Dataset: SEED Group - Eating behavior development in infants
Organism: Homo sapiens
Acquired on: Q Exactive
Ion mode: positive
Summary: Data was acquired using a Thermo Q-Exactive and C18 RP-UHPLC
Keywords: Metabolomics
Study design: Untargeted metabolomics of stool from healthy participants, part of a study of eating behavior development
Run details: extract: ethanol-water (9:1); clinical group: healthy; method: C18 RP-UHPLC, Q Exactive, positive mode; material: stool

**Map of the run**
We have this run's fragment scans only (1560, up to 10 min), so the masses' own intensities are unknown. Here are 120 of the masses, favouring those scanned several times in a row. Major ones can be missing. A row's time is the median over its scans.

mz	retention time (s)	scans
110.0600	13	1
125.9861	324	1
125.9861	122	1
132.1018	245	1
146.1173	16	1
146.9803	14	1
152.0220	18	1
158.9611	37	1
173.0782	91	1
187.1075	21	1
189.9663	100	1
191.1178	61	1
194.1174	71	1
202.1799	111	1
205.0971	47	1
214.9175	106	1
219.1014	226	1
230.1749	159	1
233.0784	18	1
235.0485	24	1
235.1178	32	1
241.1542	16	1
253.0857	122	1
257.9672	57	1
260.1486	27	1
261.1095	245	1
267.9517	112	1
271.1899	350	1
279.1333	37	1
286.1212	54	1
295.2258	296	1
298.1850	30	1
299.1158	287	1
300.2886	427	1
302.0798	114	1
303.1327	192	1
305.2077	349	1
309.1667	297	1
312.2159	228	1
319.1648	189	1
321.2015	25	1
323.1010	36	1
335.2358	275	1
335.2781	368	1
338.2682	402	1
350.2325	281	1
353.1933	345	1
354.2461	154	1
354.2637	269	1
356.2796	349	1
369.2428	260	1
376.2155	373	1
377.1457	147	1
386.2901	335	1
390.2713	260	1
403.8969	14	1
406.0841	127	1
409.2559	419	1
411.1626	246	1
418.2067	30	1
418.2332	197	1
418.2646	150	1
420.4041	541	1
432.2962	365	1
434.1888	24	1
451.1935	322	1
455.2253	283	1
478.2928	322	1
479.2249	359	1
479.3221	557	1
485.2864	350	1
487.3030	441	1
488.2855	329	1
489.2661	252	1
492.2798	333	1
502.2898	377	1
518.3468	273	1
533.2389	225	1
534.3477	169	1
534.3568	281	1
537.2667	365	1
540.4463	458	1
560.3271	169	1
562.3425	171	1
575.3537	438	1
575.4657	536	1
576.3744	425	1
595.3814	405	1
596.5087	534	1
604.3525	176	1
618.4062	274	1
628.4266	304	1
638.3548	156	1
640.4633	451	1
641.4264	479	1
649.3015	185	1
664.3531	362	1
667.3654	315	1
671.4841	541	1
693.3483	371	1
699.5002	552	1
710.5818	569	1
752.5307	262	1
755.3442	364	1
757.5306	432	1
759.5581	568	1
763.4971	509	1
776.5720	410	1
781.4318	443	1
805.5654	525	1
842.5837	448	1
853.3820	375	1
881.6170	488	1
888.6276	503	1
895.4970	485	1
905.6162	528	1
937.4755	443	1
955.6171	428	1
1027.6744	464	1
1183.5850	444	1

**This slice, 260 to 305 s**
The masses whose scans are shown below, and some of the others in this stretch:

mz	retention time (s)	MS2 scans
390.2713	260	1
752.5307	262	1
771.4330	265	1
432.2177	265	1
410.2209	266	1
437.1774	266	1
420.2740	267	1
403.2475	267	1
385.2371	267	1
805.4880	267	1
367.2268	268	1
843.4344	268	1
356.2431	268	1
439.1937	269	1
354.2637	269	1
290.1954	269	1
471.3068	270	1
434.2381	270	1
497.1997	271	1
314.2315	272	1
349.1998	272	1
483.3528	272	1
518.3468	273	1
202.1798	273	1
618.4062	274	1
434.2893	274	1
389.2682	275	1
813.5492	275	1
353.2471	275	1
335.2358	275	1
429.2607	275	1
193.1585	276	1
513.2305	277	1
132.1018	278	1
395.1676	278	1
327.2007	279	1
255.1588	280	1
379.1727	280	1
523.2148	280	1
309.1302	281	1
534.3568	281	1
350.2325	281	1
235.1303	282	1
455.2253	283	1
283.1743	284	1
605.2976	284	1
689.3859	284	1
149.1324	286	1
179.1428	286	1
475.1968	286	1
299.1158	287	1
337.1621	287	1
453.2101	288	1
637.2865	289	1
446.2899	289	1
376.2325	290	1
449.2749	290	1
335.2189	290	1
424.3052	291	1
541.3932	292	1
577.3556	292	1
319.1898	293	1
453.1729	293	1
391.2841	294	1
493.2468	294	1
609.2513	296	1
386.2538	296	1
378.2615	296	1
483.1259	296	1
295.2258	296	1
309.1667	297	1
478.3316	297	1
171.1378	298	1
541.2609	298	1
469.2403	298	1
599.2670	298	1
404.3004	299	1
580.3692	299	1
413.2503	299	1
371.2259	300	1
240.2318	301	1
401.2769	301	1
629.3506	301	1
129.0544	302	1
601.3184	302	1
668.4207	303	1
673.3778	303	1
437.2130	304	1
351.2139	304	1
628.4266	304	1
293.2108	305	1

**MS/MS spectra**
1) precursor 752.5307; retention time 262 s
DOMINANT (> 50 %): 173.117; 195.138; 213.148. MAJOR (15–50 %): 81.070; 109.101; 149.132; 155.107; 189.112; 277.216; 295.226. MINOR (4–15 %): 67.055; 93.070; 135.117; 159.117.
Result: Ion formula probably C42H74NO10+.
Peaks:
  67.055 C5H7+
  81.070 C6H9+
  93.070 C7H9+
  109.101 C8H13+
  135.117 C10H15+
  149.132 C11H17+
  155.107 C9H15O2+
  159.117 C12H15+
  173.117 C9H17O3+
  189.112 C9H17O4+
  195.138 C12H19O2+
  213.148 C12H21O3+
  277.216 C18H29O2+
  295.226 C18H31O3+
Chance of each structure for C42H70O10 [M+NH4]+:
  17-Epi-deoxy(O-8)-salinomycin, CCC(C(=O)O)C1CCC(C)C(C(C)C(O)C(C)C(=O)C(CC)C2OC3(C=CCC4(CCC(C)(C5CCC(O)(CC)C(C)O5)O4)O3)C(C)CC2C)O1: 24%
  CCC(C=O)C1CCC(C)C(C(C)C(O)C(C)C(=O)C(CC)C2OC3(C=CC(O)C4(CCC(C)(C5CCC(O)(CC)C(C)O5)O4)O3)C(C)CC2C)O1: 8%
  CCC(CC(C)C(O)C(C)C1OC(C(CC)C(=O)O)CCC1C)C1OC2(C=CC(=O)C3(CCC(C)(C4CCC(O)(CC)C(C)O4)O3)O2)C(C)CC1C: 5%
  CCC1CCC(C2(C)CCC3(O2)OC2(CCC3=O)OC(C(CC)C(=O)C(C)C(O)C(C)C3OC(C(CC)C(=O)O)CCC3C)C(C)CC2C)OC1C: 4%
  CCC(C(=O)O)C1CCC(C)C(C(C)CC(C)C(=O)C(CC)C2OC3(OC4(C=CC3O)CCC(C)(C3CCC(O)(CC)C(C)O3)O4)C(C)CC2C)O1: 3%
  something else: 56%

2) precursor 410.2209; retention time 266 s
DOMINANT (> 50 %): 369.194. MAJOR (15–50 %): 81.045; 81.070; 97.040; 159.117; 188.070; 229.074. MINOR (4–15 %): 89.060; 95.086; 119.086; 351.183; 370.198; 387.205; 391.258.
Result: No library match. No confident formula. Fragments with one fitting formula: 159.117 C12H15+, 119.086 C9H11+, 97.040 C4H5N2O+, 95.086 C7H11+, 89.060 C4H9O2+, 81.070 C6H9+, 81.045 C4H5N2+.

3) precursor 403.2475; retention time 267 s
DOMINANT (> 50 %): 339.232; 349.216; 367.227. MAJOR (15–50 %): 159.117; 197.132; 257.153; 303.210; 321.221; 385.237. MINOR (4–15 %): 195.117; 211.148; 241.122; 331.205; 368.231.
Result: [M+H]+ of Dehydrocholic acid (C24H34O5); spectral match. C1C(=O)CCC2(C)C1CC(=O)C1C2CC(=O)C2(C)C(C(C)CCC(=O)O)CCC12.
Peaks:
  159.117 C12H15+
  195.117 C15H15+
  197.132 C15H17+
  211.148 C16H19+
  241.122 C16H17O2+
  257.153 C17H21O2+
  303.210 C23H27+
  321.221 C23H29O+
  331.205 C24H27O+
  339.232 C23H31O2+ (CH2O2 + H2O lost)
  349.216 C24H29O2+ (3 H2O lost)
  367.227 C24H31O3+ (2 H2O lost)
  385.237 C24H33O4+ (H2O lost)

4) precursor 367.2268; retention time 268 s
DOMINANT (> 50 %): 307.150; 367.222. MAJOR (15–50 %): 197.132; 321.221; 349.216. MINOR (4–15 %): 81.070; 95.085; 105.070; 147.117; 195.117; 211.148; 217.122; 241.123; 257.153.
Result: Appears at about the same time as scan 3, and together they fit one molecule, C24H34O5, as [M+H]+ there and [M+H-2H2O]+ here. From this scan alone: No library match. No confident formula. Neutral losses: H2O to 349.216, CH2O2 to 321.221. Fragments with one fitting formula: 147.117 C11H15+, 105.070 C8H9+, 95.085 C7H11+, 81.070 C6H9+.

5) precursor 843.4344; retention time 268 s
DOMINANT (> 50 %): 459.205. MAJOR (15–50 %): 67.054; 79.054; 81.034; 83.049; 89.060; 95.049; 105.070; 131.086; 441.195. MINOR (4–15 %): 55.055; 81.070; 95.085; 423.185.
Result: Ion formula probably C42H67O17+.
Peaks:
  55.055 C4H7+
  67.054 C5H7+
  79.054 C6H7+
  81.034 C5H5O+
  81.070 C6H9+
  83.049 C5H7O+
  89.060 C4H9O2+
  95.049 C6H7O+
  95.085 C7H11+
  105.070 C8H9+
  131.086 C10H11+
  423.185 C18H31O11+
  441.195 C18H33O12+
  459.205 C18H35O13+

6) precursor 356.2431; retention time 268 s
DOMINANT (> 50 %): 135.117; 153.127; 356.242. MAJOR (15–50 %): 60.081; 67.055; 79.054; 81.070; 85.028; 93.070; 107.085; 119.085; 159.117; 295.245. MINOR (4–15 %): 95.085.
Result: Tentatively the lipid CAR 12:2;O (C19H33NO5, [M+H]+). This scan alone may not settle the call.
Peaks:
  60.081 C3H10N+
  67.055 C5H7+
  79.054 C6H7+
  81.070 C6H9+
  85.028 C4H5O2+
  93.070 C7H9+
  95.085 C7H11+
  107.085 C8H11+
  119.085 C9H11+
  135.117 C10H15+
  153.127 C10H17O+
  159.117 C12H15+
  356.242 precursor

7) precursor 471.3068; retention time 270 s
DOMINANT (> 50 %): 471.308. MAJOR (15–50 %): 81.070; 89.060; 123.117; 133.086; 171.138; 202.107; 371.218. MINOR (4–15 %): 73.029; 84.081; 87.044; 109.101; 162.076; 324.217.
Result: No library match. Tentative formulas, best first: C24H43N2O7+ 0.15. Fragments with one fitting formula: 171.138 C10H19O2+, 123.117 C9H15+, 109.101 C8H13+, 89.060 C4H9O2+, 87.044 C4H7O2+, 84.081 C5H10N+, 81.070 C6H9+, 73.029 C3H5O2+.

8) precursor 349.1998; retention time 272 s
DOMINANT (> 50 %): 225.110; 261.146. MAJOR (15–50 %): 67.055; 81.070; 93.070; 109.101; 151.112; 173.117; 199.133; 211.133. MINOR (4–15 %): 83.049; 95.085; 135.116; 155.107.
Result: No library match. No confident formula. Fragments with one fitting formula: 173.117 C9H17O3+, 155.107 C9H15O2+, 151.112 C10H15O+, 135.116 C10H15+, 109.101 C8H13+, 95.085 C7H11+, 93.070 C7H9+, 83.049 C5H7O+, 81.070 C6H9+, 67.055 C5H7+.

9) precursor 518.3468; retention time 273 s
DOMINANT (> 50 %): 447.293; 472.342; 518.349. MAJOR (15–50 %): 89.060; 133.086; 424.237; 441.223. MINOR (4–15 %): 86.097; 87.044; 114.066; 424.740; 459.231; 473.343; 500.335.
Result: Composition C30H48NO6+; not identified further.

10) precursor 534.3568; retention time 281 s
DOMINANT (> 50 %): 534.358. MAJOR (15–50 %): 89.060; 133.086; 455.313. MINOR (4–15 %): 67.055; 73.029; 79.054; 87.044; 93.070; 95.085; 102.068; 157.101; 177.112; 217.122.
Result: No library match. No confident formula. Fragments with one fitting formula: 157.101 C12H13+, 95.085 C7H11+, 93.070 C7H9+, 89.060 C4H9O2+, 87.044 C4H7O2+, 79.054 C6H7+, 73.029 C3H5O2+, 67.055 C5H7+.

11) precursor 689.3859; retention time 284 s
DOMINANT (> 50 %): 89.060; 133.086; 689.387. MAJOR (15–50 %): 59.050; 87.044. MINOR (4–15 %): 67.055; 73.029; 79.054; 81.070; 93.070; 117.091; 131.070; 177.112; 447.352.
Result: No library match. Tentative formulas, best first: C31H62O14P+ 0.23; C38H57O11+ 0.12. Fragments with one fitting formula: 131.070 C6H11O3+, 117.091 C6H13O2+, 93.070 C7H9+, 89.060 C4H9O2+, 87.044 C4H7O2+, 81.070 C6H9+, 73.029 C3H5O2+, 67.055 C5H7+, 59.050 C3H7O+.

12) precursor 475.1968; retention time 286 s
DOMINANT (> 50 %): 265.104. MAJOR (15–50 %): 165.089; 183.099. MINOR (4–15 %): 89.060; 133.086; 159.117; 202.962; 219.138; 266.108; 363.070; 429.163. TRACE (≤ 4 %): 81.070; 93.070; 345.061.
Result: C20H36NaO9S+; most likely C20H36O9S as [M+Na]+. No structure assigned.
Peaks:
  89.060 C4H9O2+
  159.117 C12H15+
  165.089 C8H14NaO2+
  183.099 C8H16NaO3+
  202.962 C4H4NaO6S+
  219.138 C14H19O2+
  265.104 C12H18NaO5+
  363.070 C12H20NaO9S+

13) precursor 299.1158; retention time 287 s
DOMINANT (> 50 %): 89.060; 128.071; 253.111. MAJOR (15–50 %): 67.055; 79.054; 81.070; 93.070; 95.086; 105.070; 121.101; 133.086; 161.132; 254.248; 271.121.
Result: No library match. Tentative formulas, best first: C14H20ClN2O3+ 0.21. Neutral losses: CO to 271.121, CH2O2 to 253.111. Fragments with one fitting formula: 161.132 C12H17+, 128.071 C6H10NO2+, 121.101 C9H13+, 105.070 C8H9+, 95.086 C7H11+, 93.070 C7H9+, 89.060 C4H9O2+, 81.070 C6H9+, 79.054 C6H7+, 67.055 C5H7+.

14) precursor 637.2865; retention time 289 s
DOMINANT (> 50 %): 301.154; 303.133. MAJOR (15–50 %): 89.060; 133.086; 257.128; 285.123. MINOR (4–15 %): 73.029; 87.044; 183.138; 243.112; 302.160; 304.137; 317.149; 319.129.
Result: Ion formula probably C32H45O13+. This spectrum alone may not be enough to confirm it. Much of the strong signal is not assigned to this ion.

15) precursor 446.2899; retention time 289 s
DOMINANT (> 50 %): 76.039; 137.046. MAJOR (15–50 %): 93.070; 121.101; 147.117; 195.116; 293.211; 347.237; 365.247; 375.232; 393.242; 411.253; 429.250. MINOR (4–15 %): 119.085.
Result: Ion formula probably C26H40NO5+.
Peaks:
  76.039 C2H6NO2+
  93.070 C7H9+
  119.085 C9H11+
  121.101 C9H13+
  147.117 C11H15+
  195.116 C15H15+
  293.211 C18H29O3+
  347.237 C25H31O+
  365.247 C25H33O2+
  375.232 C26H31O2+
  393.242 C26H33O3+ (2 H2O + NH3 lost)
  411.253 C26H35O4+ (H2O + NH3 lost)

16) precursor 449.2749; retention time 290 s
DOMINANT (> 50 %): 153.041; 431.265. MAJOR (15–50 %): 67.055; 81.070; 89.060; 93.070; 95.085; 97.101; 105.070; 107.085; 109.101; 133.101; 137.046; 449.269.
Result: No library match. Tentative formulas, best first: C23H37N4O5+ 0.68. If right, neutral C23H36N4O5, [M+H]+. Under C23H37N4O5+: fragments: 431.265 C23H35N4O4+, 153.041 C5H5N4O2+, 137.046 C5H5N4O+, 109.101 C8H13+, 107.085 C8H11+, 105.070 C8H9+, 97.101 C7H13+, 95.085 C7H11+, 93.070 C7H9+, 81.070 C6H9+, 67.055 C5H7+. Neutral losses: H2O to 431.265.

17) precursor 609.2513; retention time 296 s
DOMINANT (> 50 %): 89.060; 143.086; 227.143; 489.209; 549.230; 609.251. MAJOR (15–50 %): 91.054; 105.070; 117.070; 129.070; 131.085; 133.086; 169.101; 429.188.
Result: C28H42NaO13+; most likely C28H42O13 as [M+Na]+. No structure assigned.
Peaks:
  89.060 C4H9O2+
  91.054 C7H7+
  105.070 C8H9+
  117.070 C9H9+
  129.070 C10H9+
  131.085 C10H11+
  143.086 C11H11+
  169.101 C13H13+
  227.143 C16H19O+
  429.188 C22H30NaO7+
  489.209 C24H34NaO9+
  549.230 C26H38NaO11+ (C2H4O2 lost)
  609.251 precursor

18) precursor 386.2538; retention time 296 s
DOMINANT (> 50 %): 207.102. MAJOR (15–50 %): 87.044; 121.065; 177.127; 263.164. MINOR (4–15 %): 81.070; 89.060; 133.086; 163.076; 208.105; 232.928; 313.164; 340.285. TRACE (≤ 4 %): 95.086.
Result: [M+NH4]+ of C20H32O6, probably Cc1cc(CCC(=O)OCCOCCOCCO)cc(C(C)(C)C)c1O.
Peaks:
  81.070 C6H9+
  87.044 C4H7O2+
  89.060 C4H9O2+
  121.065 C8H9O+
  163.076 C10H11O2+
  177.127 C12H17O+
  207.102 C12H15O3+
  313.164 C16H25O6+ (C4H11N lost)
Chance of each structure for C20H32O6 [M+NH4]+:
  Cc1cc(CCC(=O)OCCOCCOCCO)cc(C(C)(C)C)c1O: 78%
  something else: 22%

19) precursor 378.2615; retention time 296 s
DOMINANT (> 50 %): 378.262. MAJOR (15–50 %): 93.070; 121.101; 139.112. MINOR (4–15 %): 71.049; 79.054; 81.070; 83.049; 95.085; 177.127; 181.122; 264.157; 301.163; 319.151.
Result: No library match. Tentative formulas, best first: C22H36NO4+ 0.27. Fragments with one fitting formula: 139.112 C9H15O+, 121.101 C9H13+, 95.085 C7H11+, 93.070 C7H9+, 83.049 C5H7O+, 81.070 C6H9+, 79.054 C6H7+, 71.049 C4H7O+.

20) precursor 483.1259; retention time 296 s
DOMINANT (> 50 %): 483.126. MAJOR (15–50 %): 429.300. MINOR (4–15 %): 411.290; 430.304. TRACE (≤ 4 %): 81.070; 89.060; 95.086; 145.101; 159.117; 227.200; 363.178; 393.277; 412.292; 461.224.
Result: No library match. No confident formula. Fragments with one fitting formula: 159.117 C12H15+, 145.101 C11H13+, 95.086 C7H11+, 89.060 C4H9O2+, 81.070 C6H9+.

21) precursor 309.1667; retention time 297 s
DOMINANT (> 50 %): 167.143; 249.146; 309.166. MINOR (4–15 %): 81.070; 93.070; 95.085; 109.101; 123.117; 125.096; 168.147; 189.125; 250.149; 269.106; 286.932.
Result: Ion formula probably C15H26NaO5+. This scan alone may not settle the call.
Peaks:
  81.070 C6H9+
  93.070 C7H9+
  95.085 C7H11+
  109.101 C8H13+
  123.117 C9H15+
  125.096 C8H13O+
  167.143 C11H19O+
  189.125 C11H18NaO+
  249.146 C13H22NaO3+ (C2H4O2 lost)
  309.166 precursor

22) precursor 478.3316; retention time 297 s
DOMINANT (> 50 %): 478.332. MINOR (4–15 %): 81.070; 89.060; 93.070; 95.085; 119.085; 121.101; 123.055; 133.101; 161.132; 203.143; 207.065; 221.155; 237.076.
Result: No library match. No confident formula. Fragments with one fitting formula: 161.132 C12H17+, 123.055 C6H7N2O+, 121.101 C9H13+, 119.085 C9H11+, 95.085 C7H11+, 93.070 C7H9+, 89.060 C4H9O2+, 81.070 C6H9+.

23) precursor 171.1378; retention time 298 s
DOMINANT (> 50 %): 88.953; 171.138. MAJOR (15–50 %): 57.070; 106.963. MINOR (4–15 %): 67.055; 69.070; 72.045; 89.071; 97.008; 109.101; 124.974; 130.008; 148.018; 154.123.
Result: Composition C10H19O2+; not identified further.

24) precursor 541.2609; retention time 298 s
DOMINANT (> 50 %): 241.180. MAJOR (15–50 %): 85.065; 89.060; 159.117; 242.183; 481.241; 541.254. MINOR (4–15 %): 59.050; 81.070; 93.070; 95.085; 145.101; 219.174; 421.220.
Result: Ion formula probably C27H41O11+. This scan alone may not settle the call.
Peaks:
  59.050 C3H7O+
  81.070 C6H9+
  85.065 C5H9O+
  89.060 C4H9O2+
  93.070 C7H9+
  95.085 C7H11+
  145.101 C11H13+
  159.117 C12H15+
  219.174 C15H23O+
  241.180 C14H25O3+
  481.241 C25H37O9+ (C2H4O2 lost)

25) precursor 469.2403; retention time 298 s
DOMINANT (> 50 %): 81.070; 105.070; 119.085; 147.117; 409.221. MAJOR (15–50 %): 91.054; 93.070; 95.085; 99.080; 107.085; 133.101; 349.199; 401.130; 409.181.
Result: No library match. Tentative formulas, best first: C22H38NaO9+ 0.20. Neutral losses: C2H4O2 to 409.221. Fragments with one fitting formula: 147.117 C11H15+, 119.085 C9H11+, 107.085 C8H11+, 105.070 C8H9+, 95.085 C7H11+, 93.070 C7H9+, 91.054 C7H7+, 81.070 C6H9+.

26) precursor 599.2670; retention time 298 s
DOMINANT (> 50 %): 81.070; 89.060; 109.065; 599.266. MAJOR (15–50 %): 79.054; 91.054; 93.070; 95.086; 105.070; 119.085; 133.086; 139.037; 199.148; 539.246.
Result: Ion formula probably C27H44NaO13+. Another ion of the same compound would help confirm this.
Peaks:
  79.054 C6H7+
  81.070 C6H9+
  89.060 C4H9O2+
  91.054 C7H7+
  93.070 C7H9+
  95.086 C7H11+
  105.070 C8H9+
  109.065 C7H9O+
  119.085 C9H11+
  139.037 C5H8NaO3+
  199.148 C15H19+
  539.246 C25H40NaO11+ (C2H4O2 lost)
  599.266 precursor

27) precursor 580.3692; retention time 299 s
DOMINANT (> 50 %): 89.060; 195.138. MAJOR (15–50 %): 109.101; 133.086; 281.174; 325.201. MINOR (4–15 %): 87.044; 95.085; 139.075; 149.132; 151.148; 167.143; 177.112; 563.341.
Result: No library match. No confident formula. Fragments with one fitting formula: 167.143 C11H19O+, 151.148 C11H19+, 149.132 C11H17+, 109.101 C8H13+, 95.085 C7H11+, 89.060 C4H9O2+, 87.044 C4H7O2+.

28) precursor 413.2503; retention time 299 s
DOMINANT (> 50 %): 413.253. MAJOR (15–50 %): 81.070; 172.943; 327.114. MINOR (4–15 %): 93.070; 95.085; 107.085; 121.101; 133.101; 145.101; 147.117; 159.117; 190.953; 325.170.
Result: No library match. No confident formula. Fragments with one fitting formula: 159.117 C12H15+, 147.117 C11H15+, 145.101 C11H13+, 121.101 C9H13+, 107.085 C8H11+, 95.085 C7H11+, 93.070 C7H9+, 81.070 C6H9+.

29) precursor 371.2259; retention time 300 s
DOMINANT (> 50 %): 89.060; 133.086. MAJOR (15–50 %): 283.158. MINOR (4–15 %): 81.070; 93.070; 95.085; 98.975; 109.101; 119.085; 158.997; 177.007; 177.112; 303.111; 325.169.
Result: Tentatively Octaethylene glycol, OCCOCCOCCOCCOCCOCCOCCOCCO (C16H34O9, [M+H]+). This scan alone may not settle the call.
Peaks:
  81.070 C6H9+
  89.060 C4H9O2+
  93.070 C7H9+
  95.085 C7H11+
  109.101 C8H13+
  119.085 C9H11+
  177.112 C8H17O4+
Chance of each structure for C16H34O9 [M+H]+:
  Octaethylene glycol, OCCOCCOCCOCCOCCOCCOCCOCCO: 53%
  something else: 47%

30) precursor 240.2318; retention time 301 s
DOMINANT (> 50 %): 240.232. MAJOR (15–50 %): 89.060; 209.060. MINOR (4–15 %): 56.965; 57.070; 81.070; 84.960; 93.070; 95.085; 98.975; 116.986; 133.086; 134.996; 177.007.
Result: Composition C15H30NO+; not identified further. Possibly formed in the source.

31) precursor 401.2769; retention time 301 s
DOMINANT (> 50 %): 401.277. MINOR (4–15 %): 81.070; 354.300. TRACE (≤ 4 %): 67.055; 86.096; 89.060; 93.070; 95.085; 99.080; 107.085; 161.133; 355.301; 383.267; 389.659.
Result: Ion formula probably C24H37N2O3+. This scan alone may not settle the call.
Peaks:
  67.055 C5H7+
  81.070 C6H9+
  86.096 C5H12N+
  93.070 C7H9+
  95.085 C7H11+
  99.080 C6H11O+
  107.085 C8H11+
  161.133 C12H17+
  383.267 C24H35N2O2+ (H2O lost)
  401.277 precursor

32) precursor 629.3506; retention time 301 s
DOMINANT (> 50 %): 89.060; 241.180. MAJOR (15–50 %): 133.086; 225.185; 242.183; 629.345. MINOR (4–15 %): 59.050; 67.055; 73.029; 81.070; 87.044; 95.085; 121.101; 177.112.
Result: C30H54NaO12+; most likely C30H54O12 as [M+Na]+. No structure assigned. Another ion of the same compound would help confirm this.
Peaks:
  59.050 C3H7O+
  67.055 C5H7+
  73.029 C3H5O2+
  81.070 C6H9+
  87.044 C4H7O2+
  89.060 C4H9O2+
  95.085 C7H11+
  121.101 C9H13+
  177.112 C8H17O4+
  225.185 C14H25O2+
  241.180 C14H25O3+
  629.345 precursor

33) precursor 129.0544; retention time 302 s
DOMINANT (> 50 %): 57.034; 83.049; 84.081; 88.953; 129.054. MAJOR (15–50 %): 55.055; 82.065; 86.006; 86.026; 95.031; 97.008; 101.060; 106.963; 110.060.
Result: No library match. No confident formula. Neutral losses: CO to 101.060, CH2O2 to 83.049, C2H2O3 to 55.055. Fragments with one fitting formula: 101.060 C5H9O2+, 83.049 C5H7O+, 57.034 C3H5O+, 55.055 C4H7+.

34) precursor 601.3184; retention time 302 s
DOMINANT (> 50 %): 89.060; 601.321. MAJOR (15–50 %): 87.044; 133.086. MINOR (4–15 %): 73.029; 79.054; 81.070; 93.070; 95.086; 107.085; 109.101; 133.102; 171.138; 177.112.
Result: C28H50NaO12+; most likely C28H50O12 as [M+Na]+. No structure assigned. Another ion of the same compound would help confirm this.
Peaks:
  73.029 C3H5O2+
  79.054 C6H7+
  81.070 C6H9+
  87.044 C4H7O2+
  89.060 C4H9O2+
  93.070 C7H9+
  95.086 C7H11+
  107.085 C8H11+
  109.101 C8H13+
  171.138 C10H19O2+
  177.112 C8H17O4+
  601.321 precursor

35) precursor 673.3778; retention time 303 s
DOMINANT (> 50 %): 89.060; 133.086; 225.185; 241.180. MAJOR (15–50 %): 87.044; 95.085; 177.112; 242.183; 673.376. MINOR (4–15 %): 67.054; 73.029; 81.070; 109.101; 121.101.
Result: C32H58NaO13+; most likely C32H58O13 as [M+Na]+. No structure assigned. Another ion of the same compound would help confirm this.
Peaks:
  67.054 C5H7+
  73.029 C3H5O2+
  81.070 C6H9+
  87.044 C4H7O2+
  89.060 C4H9O2+
  95.085 C7H11+
  109.101 C8H13+
  121.101 C9H13+
  177.112 C8H17O4+
  225.185 C14H25O2+
  241.180 C14H25O3+
  673.376 precursor

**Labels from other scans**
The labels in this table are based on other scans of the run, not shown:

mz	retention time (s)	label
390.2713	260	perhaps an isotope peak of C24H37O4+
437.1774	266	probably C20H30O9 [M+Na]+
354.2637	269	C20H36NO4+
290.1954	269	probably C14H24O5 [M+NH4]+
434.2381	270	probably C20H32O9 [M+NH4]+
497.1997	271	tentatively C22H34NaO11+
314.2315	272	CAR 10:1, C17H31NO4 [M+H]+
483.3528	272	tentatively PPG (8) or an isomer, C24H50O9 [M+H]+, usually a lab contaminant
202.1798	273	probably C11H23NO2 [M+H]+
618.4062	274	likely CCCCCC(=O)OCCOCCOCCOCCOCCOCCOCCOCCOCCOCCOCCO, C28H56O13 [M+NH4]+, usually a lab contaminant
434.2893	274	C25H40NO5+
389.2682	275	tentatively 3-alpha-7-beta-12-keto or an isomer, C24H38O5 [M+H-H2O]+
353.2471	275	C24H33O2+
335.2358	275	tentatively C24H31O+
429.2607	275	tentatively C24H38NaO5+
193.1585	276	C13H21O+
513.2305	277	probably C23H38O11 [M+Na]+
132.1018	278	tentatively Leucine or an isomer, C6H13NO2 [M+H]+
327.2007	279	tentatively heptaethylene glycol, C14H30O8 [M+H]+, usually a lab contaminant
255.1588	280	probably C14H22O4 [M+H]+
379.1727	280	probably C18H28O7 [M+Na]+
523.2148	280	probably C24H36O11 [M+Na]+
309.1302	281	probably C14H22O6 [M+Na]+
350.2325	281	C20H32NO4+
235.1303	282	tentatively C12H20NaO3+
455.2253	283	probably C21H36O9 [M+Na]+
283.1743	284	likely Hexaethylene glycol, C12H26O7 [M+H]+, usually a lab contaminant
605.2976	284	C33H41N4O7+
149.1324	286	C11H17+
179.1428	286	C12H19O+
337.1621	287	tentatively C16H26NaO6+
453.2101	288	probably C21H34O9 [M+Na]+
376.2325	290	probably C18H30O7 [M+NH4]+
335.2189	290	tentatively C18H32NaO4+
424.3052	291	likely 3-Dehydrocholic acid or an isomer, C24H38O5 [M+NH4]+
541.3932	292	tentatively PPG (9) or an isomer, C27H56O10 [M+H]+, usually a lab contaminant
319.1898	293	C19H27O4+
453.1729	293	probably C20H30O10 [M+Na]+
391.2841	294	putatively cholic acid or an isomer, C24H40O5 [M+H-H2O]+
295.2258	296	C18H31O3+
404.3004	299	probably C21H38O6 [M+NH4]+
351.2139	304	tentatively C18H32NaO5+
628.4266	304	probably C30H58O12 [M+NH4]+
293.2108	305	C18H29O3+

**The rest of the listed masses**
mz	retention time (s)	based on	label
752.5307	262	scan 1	tentatively C42H74NO10+
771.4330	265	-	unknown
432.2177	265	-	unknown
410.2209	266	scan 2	unknown
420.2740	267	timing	probably [M+NH4]+ of the molecule that gives 403.2475 (putatively Dehydrocholic acid)
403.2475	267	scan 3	putatively Dehydrocholic acid, C24H34O5 [M+H]+
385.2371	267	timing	probably [M+H-H2O]+ of the molecule that gives 403.2475 (putatively Dehydrocholic acid)
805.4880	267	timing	probably [2M+H]+ of the molecule that gives 403.2475 (putatively Dehydrocholic acid)
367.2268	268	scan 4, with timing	probably [M+H-2H2O]+ of the molecule that gives 403.2475 (putatively Dehydrocholic acid)
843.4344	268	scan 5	tentatively C42H67O17+
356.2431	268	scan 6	tentatively CAR 12:2;O, C19H33NO5 [M+H]+
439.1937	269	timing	probably [M+Na]+ of the molecule that gives 434.2381 (C20H32O9)
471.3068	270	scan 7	unknown
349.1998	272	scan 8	unknown
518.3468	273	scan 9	probably C30H48NO6+
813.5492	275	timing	probably [2M+H]+ of the molecule that gives 389.2682 (tentatively 3-alpha-7-beta-12-keto or an isomer)
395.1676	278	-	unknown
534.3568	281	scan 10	unknown
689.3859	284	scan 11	unknown
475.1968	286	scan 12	probably C20H36O9S [M+Na]+
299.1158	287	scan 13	unknown
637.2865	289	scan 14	tentatively C32H45O13+ (the spectrum may be mixed)
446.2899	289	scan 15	tentatively C26H40NO5+
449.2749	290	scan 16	unknown
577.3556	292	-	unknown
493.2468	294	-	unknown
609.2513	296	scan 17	probably C28H42O13 [M+Na]+
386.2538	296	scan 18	likely Cc1cc(CCC(=O)OCCOCCOCCO)cc(C(C)(C)C)c1O, C20H32O6 [M+NH4]+, usually a lab contaminant
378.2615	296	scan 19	unknown
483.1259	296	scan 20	unknown
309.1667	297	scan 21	tentatively C15H26NaO5+
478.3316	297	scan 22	unknown
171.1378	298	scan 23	probably C10H19O2+
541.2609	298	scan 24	tentatively C27H41O11+
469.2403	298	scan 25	unknown
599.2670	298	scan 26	tentatively C27H44NaO13+
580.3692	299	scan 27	unknown
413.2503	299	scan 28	unknown
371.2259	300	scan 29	tentatively Octaethylene glycol, C16H34O9 [M+H]+, usually a lab contaminant
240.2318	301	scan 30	probably C15H30NO+
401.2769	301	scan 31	tentatively C24H37N2O3+
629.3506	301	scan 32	probably C30H54O12 [M+Na]+
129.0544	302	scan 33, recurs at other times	unknown (perhaps background, or a peak's tail)
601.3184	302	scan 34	probably C28H50O12 [M+Na]+
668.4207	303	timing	probably [M+NH4]+ of the molecule that gives 673.3778 (C32H58O13)
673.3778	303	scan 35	probably C32H58O13 [M+Na]+
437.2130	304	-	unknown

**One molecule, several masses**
- At 267 s, 5 masses probably come from one molecule, putatively Dehydrocholic acid (C24H34O5): 403.2475 [M+H]+, 420.2740 [M+NH4]+, 385.2371 [M+H-H2O]+, 367.2268 [M+H-2H2O]+ and 805.4880 [2M+H]+.
- At 270 s, 2 masses probably come from one molecule, C20H32O9: 434.2381 [M+NH4]+ and 439.1937 [M+Na]+.
- At 275 s, 2 masses probably come from one molecule, tentatively 3-alpha-7-beta-12-keto or an isomer (C24H38O5): 389.2682 [M+H-H2O]+ and 813.5492 [2M+H]+.
- At 303 s, 2 masses probably come from one molecule, C32H58O13: 673.3778 [M+Na]+ and 668.4207 [M+NH4]+.